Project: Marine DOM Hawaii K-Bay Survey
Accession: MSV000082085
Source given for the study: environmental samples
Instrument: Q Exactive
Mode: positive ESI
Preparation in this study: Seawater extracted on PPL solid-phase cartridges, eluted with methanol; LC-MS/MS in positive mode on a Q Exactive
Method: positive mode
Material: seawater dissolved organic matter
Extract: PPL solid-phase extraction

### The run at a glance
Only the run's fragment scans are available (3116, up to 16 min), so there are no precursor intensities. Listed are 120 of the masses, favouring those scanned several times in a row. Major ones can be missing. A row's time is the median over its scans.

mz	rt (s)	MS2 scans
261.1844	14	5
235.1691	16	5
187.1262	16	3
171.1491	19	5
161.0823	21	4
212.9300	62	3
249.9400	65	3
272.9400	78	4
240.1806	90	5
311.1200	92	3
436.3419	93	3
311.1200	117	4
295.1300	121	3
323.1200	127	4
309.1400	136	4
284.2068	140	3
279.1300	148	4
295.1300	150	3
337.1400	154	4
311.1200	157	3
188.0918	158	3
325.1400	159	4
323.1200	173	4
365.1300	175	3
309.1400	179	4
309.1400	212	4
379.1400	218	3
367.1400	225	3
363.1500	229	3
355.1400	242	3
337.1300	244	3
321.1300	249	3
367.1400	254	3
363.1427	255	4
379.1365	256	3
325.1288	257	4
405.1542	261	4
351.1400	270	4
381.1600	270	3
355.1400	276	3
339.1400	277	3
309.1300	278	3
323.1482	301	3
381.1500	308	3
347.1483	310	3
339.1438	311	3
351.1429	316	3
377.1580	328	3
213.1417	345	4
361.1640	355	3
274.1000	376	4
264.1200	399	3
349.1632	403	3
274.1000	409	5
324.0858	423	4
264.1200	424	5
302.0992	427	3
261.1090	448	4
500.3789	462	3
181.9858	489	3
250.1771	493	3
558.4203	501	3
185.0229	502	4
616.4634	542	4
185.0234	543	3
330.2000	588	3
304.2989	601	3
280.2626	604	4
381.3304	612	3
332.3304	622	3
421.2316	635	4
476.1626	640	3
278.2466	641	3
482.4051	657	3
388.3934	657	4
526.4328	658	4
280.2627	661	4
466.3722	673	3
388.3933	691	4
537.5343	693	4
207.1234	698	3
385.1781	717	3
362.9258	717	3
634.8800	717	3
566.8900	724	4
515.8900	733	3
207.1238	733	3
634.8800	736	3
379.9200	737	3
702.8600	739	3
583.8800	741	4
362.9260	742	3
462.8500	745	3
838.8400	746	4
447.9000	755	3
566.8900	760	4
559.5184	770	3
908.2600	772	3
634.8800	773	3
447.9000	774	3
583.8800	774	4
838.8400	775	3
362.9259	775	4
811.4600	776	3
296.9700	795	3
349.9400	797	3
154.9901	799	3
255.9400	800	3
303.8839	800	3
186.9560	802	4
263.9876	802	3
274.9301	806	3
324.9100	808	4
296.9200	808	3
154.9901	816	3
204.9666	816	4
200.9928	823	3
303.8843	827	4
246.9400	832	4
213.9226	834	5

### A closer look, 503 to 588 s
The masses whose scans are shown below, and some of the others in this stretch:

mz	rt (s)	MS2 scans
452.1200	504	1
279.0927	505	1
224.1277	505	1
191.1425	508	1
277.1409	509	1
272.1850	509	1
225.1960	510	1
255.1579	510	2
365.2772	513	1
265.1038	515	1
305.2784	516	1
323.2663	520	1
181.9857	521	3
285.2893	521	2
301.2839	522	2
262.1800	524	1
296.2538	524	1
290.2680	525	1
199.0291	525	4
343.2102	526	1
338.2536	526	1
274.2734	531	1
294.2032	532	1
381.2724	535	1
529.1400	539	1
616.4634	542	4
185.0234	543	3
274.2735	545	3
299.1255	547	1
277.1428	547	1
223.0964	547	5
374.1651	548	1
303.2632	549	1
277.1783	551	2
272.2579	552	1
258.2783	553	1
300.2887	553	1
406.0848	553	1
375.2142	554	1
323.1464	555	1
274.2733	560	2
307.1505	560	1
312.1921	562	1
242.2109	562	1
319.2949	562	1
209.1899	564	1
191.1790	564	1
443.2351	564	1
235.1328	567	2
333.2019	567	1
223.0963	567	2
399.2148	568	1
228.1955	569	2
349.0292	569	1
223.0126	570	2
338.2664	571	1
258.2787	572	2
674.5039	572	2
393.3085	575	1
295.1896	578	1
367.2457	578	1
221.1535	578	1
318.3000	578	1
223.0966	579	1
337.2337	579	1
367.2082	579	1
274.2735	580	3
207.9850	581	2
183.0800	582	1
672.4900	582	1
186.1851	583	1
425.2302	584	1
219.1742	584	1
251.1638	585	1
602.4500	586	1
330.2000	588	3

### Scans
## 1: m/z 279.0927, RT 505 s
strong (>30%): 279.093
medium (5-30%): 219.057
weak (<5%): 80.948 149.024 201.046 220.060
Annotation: Ion formula probably C18H16OP+.

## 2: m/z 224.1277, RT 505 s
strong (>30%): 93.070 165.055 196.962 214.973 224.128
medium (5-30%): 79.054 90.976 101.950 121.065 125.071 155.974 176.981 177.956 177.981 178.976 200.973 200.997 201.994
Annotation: Ion formula probably C12H18NO3+. Some main peaks are unassigned, so the spectrum may be mixed.

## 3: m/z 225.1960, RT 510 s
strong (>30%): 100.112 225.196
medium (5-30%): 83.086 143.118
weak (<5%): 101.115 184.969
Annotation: [M+H]+ of C13H24N2O: Dicyclohexylurea, O=C(NC1CCCCC1)NC1CCCCC1. Confidence 0.98.
Peak assignments: 83.086 C6H11+; 100.112 C6H14N+; 143.118 C7H15N2O+; 225.196 C13H25N2O+ precursor
Ranked candidates for C13H24N2O [M+H]+: 98% Dicyclohexylurea, O=C(NC1CCCCC1)NC1CCCCC1; 2% other

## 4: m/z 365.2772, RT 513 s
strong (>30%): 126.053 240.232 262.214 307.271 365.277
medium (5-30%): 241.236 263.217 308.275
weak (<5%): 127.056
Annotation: [M+Na]+ of C19H38N2O3: Lauramidopropyl betaine, CCCCCCCCCCCC(=O)NCCC[N+](C)(C)CC(=O)[O-], or an isomer much like it. Confidence 0.93.
Peak assignments: 126.053 C4H9NNaO2+; 240.232 C15H30NO+; 262.214 C15H29NNaO+; 307.271 C17H36N2NaO+; 365.277 C19H38N2NaO3+ precursor

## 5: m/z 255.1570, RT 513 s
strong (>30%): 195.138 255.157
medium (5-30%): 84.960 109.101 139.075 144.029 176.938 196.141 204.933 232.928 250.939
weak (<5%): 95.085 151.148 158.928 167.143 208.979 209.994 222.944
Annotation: The ion is C12H24NaO4+. This scan alone may not settle the call.

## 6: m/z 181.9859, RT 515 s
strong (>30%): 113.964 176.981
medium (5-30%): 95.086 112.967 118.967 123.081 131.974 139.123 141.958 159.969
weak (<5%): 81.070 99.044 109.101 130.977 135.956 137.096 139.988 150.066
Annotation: Reads as inorganic or metal-containing ion. Confidence 0.80.

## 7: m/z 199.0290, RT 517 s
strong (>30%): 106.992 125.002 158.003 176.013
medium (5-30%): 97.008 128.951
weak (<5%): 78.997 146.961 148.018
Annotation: Reads as iron adduct ion (FeC7H13NO2+). This scan alone may not settle the call. Confidence 0.95.

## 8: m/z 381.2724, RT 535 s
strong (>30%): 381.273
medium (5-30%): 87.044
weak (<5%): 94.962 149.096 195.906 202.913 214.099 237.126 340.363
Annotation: Ion formula probably C19H38N2NaO4+. Another ion of the same compound would help confirm this. Confidence 0.53.
Peak assignments: 87.044 C4H7O2+; 149.096 C10H13O+; 381.273 C19H38N2NaO4+ precursor

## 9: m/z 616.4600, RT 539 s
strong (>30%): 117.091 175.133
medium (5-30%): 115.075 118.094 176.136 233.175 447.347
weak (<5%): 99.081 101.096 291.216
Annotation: [M+NH4]+ of C30H62O11: PPG (10), CC(O)COC(C)COC(C)COC(C)COC(C)COC(C)COC(C)COC(C)COC(C)COC(C)CO, or an isomer much like it. Confidence 0.94.
Peak assignments: 99.081 C6H11O+; 115.075 C6H11O2+; 117.091 C6H13O2+; 175.133 C9H19O3+; 233.175 C12H25O4+
Ranked candidates for C30H62O11 [M+NH4]+: 47% PPG (10), CC(O)COC(C)COC(C)COC(C)COC(C)COC(C)COC(C)COC(C)COC(C)COC(C)CO; 10% CC(O)COC(C)COC(C)COC(C)COC(C)COCC(C)OCC(C)OCC(C)OCC(C)OCC(C)O; 43% other

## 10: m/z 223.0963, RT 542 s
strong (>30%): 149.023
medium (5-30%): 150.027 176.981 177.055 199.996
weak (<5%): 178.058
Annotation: [M+H]+ of C12H14O4: Diethyl phthalate, CCOC(=O)c1ccccc1C(=O)OCC. Confidence 0.92.
Peak assignments: 149.023 C8H5O3+; 177.055 C10H9O3+
Ranked candidates for C12H14O4 [M+H]+: 92% Diethyl phthalate, CCOC(=O)c1ccccc1C(=O)OCC; 8% other

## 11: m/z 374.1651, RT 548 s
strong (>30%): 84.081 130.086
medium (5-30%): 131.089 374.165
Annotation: Fragments with one fitting formula: 130.086 C6H12NO2+, 84.081 C5H10N+. Often a marker: 84.081 (lysine or pipecolate immonium); isomers are possible. Candidate ion formulas, none certain: C13H28NO11+, score 0.49. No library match.

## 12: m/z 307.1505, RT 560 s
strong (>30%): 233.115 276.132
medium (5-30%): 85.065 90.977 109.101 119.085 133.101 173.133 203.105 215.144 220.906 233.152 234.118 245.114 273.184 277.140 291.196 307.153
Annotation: Ion formula probably C15H24NaO5+. Confidence 0.77.
Peak assignments: 85.065 C5H9O+; 109.101 C8H13+; 119.085 C9H11+; 133.101 C10H13+; 173.133 C13H17+; 203.105 C11H16NaO2+; 215.144 C15H19O+; 233.115 C12H18NaO3+; 233.152 C13H22NaO2+; 245.114 C13H18NaO3+; 276.132 C14H21NaO4+•; 277.140 C14H22NaO4+; 307.153 C15H24NaO5+ precursor

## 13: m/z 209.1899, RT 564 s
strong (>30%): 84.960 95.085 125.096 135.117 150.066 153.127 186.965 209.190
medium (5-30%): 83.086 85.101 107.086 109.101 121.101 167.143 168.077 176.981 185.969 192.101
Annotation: The ion is C14H25O+. Confidence 0.92.
Peak assignments: 83.086 C6H11+; 85.101 C6H13+; 95.085 C7H11+; 107.086 C8H11+; 109.101 C8H13+; 121.101 C9H13+; 125.096 C8H13O+; 135.117 C10H15+; 153.127 C10H17O+; 167.143 C11H19O+; 209.190 C14H25O+ precursor

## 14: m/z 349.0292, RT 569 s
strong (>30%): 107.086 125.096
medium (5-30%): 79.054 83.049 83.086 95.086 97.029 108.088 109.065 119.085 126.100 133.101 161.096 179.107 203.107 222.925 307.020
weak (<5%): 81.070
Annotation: Fragments with one fitting formula: 133.101 C10H13+, 119.085 C9H11+, 107.086 C8H11+, 97.029 C5H5O2+, 95.086 C7H11+, 83.086 C6H11+, 83.049 C5H7O+, 79.054 C6H7+. Candidate ion formulas, none certain: C14H14BrN4O2+, score 0.31. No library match.

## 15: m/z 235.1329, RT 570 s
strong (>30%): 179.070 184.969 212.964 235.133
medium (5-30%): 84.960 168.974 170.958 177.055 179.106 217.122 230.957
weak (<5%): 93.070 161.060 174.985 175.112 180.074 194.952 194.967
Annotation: Ion formula probably C14H19O3+. This scan alone may not settle the call.

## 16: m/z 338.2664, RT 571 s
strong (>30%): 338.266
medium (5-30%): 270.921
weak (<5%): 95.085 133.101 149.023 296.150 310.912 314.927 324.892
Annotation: The ion is C18H37NNaO3+. Another ion of the same compound would help confirm this.

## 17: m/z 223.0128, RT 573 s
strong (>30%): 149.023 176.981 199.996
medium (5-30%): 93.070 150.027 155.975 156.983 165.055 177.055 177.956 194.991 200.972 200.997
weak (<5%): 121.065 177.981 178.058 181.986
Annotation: Reads as metal adduct ion. Confidence 0.56.

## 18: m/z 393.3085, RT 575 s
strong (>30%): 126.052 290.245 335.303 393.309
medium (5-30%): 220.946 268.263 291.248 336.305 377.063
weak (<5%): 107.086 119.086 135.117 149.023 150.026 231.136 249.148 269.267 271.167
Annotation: Likely Myristamidopropyl betaine, CCCCCCCCCCCCCC(=O)NCCC[N+](C)(C)CC(=O)[O-] or a close isomer (C21H42N2O3, [M+Na]+). Confidence 0.71.
Peak assignments: 107.086 C8H11+; 119.086 C9H11+; 126.052 C4H9NNaO2+; 135.117 C10H15+; 268.263 C17H34NO+; 290.245 C17H33NNaO+; 335.303 C19H40N2NaO+; 393.309 C21H42N2NaO3+ precursor

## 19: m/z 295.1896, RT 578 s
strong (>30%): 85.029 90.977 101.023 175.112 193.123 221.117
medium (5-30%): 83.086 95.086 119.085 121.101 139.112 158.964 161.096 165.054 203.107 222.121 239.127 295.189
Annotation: C17H27O4+; most likely C17H26O4 as [M+H]+. No structure assigned. Confidence 0.84.
Peak assignments: 83.086 C6H11+; 85.029 C4H5O2+; 95.086 C7H11+; 101.023 C4H5O3+; 119.085 C9H11+; 121.101 C9H13+; 139.112 C9H15O+; 161.096 C11H13O+; 165.054 C9H9O3+; 175.112 C12H15O+; 193.123 C12H17O2+; 221.117 C13H17O3+; 239.127 C13H19O4+; 295.189 C17H27O4+ precursor

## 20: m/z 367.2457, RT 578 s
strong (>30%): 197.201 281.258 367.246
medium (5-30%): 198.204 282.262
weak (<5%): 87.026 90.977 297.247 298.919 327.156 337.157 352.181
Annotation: Ion formula probably C19H36NaO5+. Another ion of the same compound would help confirm this.

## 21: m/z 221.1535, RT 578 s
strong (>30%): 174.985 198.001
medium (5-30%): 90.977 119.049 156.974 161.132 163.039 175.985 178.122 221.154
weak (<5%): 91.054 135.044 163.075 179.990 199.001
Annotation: The ion is C14H21O2+. Some main peaks are unassigned, so the spectrum may be mixed.

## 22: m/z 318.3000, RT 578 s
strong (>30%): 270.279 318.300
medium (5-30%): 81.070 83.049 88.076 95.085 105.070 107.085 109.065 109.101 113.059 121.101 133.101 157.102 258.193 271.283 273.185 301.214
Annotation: Ion formula probably C18H40NO3+. Confidence 0.87.
Peak assignments: 81.070 C6H9+; 83.049 C5H7O+; 88.076 C4H10NO+; 95.085 C7H11+; 105.070 C8H9+; 107.085 C8H11+; 109.065 C7H9O+; 109.101 C8H13+; 113.059 C6H9O2+; 121.101 C9H13+; 133.101 C10H13+; 270.279 C17H36NO+; 318.300 C18H40NO3+ precursor

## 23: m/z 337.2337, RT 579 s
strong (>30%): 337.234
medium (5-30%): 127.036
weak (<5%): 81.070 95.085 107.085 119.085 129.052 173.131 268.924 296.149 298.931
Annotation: Ion formula probably C18H34NaO4+. Confidence 0.51.
Peak assignments: 81.070 C6H9+; 95.085 C7H11+; 107.085 C8H11+; 119.085 C9H11+; 127.036 C4H8NaO3+; 129.052 C4H10NaO3+; 337.234 C18H34NaO4+ precursor

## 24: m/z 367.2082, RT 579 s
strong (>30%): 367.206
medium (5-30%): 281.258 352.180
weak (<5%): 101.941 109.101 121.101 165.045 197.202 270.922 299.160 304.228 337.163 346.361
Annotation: Fragments with one fitting formula: 121.101 C9H13+, 109.101 C8H13+. No formula scored well. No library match.

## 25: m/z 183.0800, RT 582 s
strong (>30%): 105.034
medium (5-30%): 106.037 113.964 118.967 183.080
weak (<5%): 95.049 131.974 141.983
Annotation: [M+H]+ of C13H10O, probably Benzophenone, O=C(c1ccccc1)c1ccccc1. Confidence 0.88.
Peak assignments: 95.049 C6H7O+; 105.034 C7H5O+ benzoyl; 183.080 C13H11O+ precursor
Ranked candidates for C13H10O [M+H]+: 88% Benzophenone, O=C(c1ccccc1)c1ccccc1; 12% other

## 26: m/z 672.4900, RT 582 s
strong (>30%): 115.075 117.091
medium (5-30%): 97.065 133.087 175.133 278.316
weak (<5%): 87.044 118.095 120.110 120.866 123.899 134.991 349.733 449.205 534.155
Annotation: C33H70NO12+; most likely C33H66O12 as [M+NH4]+. No structure assigned. Confidence 0.83.
Peak assignments: 87.044 C4H7O2+; 97.065 C6H9O+; 115.075 C6H11O2+; 117.091 C6H13O2+; 133.087 C6H13O3+; 175.133 C9H19O3+
Ranked candidates for C33H66O12 [M+NH4]+: 13% CC(O)COC(C)COC(C)COC(C)COC(C)COC(C)COC(C)COC(C)COC(C)COC(C)COCC1CO1 (in silico); 87% other

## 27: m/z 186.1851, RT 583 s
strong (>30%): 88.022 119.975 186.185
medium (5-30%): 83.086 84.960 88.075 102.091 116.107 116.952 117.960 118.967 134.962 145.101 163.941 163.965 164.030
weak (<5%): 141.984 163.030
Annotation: C11H24NO+; most likely C11H23NO as [M+H]+. No structure assigned.

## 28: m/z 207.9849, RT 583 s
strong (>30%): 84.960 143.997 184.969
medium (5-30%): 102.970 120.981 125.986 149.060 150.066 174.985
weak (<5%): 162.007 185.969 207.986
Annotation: Reads as inorganic or metal-containing ion. Confidence 0.80.

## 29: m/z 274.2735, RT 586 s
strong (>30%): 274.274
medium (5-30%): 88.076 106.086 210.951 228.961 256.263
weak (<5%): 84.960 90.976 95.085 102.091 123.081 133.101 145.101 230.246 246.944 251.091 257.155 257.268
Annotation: The ion is C16H36NO2+. Confidence 1.00.
Peak assignments: 95.085 C7H11+; 256.263 C16H34NO+; 274.274 C16H36NO2+ precursor

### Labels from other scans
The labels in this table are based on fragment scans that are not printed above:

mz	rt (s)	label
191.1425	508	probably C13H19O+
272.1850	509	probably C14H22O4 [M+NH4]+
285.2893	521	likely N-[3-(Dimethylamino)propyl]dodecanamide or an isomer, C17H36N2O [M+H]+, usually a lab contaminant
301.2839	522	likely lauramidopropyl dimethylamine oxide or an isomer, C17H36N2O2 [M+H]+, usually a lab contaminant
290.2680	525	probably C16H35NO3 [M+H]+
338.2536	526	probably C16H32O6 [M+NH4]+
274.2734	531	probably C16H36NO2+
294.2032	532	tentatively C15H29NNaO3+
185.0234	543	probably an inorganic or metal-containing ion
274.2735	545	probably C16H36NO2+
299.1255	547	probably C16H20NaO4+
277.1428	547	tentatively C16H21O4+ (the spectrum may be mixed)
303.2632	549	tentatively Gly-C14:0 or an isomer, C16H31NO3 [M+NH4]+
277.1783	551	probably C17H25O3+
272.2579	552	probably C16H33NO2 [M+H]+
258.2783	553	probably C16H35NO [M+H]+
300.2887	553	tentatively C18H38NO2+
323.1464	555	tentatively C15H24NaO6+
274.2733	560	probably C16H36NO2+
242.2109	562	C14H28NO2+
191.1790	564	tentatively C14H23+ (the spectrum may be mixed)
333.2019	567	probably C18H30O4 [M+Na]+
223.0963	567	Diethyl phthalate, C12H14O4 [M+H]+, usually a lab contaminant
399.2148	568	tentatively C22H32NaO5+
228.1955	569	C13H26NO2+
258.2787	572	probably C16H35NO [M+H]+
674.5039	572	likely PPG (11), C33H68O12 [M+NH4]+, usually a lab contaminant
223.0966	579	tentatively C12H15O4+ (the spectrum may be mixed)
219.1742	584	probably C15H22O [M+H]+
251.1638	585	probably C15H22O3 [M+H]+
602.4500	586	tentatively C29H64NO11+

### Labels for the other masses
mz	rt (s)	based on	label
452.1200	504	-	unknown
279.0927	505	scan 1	tentatively C18H16OP+
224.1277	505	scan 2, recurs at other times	tentatively C12H18NO3+ (the spectrum may be mixed) (perhaps background, or a peak's tail)
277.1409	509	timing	probably [M+Na]+ of the molecule that gives 272.1850 (C14H22O4)
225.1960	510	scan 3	Dicyclohexylurea, C13H24N2O [M+H]+, usually a lab contaminant
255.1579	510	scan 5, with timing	probably C12H24NaO4+, though it may just be [M+H]+ of the molecule that gives 272.1850 (C14H22O4)
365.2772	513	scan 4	Lauramidopropyl betaine or an isomer, C19H38N2O3 [M+Na]+, usually a lab contaminant
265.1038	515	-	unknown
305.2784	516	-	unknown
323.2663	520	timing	probably [M+Na]+ of the molecule that gives 301.2839 (likely lauramidopropyl dimethylamine oxide or an isomer), usually a lab contaminant
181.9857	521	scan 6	probably an inorganic or metal-containing ion
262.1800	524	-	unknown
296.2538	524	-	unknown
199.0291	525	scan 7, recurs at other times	probably an iron adduct ion (perhaps background, or a peak's tail)
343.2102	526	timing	probably [M+Na]+ of the molecule that gives 338.2536 (C16H32O6)
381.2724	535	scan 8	tentatively C19H38N2NaO4+
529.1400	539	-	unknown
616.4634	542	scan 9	PPG (10) or an isomer, C30H62O11 [M+NH4]+, usually a lab contaminant
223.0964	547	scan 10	Diethyl phthalate, C12H14O4 [M+H]+, usually a lab contaminant
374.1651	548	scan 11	unknown
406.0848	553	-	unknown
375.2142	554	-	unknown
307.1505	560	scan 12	tentatively C15H24NaO5+
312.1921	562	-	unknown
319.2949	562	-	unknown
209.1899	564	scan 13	C14H25O+
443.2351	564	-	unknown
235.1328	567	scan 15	tentatively C14H19O3+
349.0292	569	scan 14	unknown
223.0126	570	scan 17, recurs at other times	probably a metal adduct ion (perhaps background, or a peak's tail)
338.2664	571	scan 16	probably C18H37NNaO3+
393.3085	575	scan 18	likely Myristamidopropyl betaine or an isomer, C21H42N2O3 [M+Na]+, usually a lab contaminant
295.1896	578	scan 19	probably C17H26O4 [M+H]+
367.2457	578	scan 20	tentatively C19H36NaO5+
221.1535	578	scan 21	probably C14H21O2+ (the spectrum may be mixed)
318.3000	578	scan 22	tentatively C18H40NO3+
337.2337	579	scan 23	tentatively C18H34NaO4+
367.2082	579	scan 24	unknown
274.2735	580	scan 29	C16H36NO2+
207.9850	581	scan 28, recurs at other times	probably an inorganic or metal-containing ion (perhaps background, or a peak's tail)
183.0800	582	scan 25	likely Benzophenone, C13H10O [M+H]+, usually a lab contaminant
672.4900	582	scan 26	probably C33H66O12 [M+NH4]+
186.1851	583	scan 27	probably C11H23NO [M+H]+
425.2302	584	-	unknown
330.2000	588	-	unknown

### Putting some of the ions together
- At 509 s, 2 masses probably come from one molecule, C14H22O4: 272.1850 [M+NH4]+ and 277.1409 [M+Na]+.
- At 522 s, 2 masses probably come from one molecule, likely lauramidopropyl dimethylamine oxide or an isomer (C17H36N2O2), usually a lab contaminant: 301.2839 [M+H]+ and 323.2663 [M+Na]+.
- At 526 s, 2 masses probably come from one molecule, C16H32O6: 338.2536 [M+NH4]+ and 343.2102 [M+Na]+.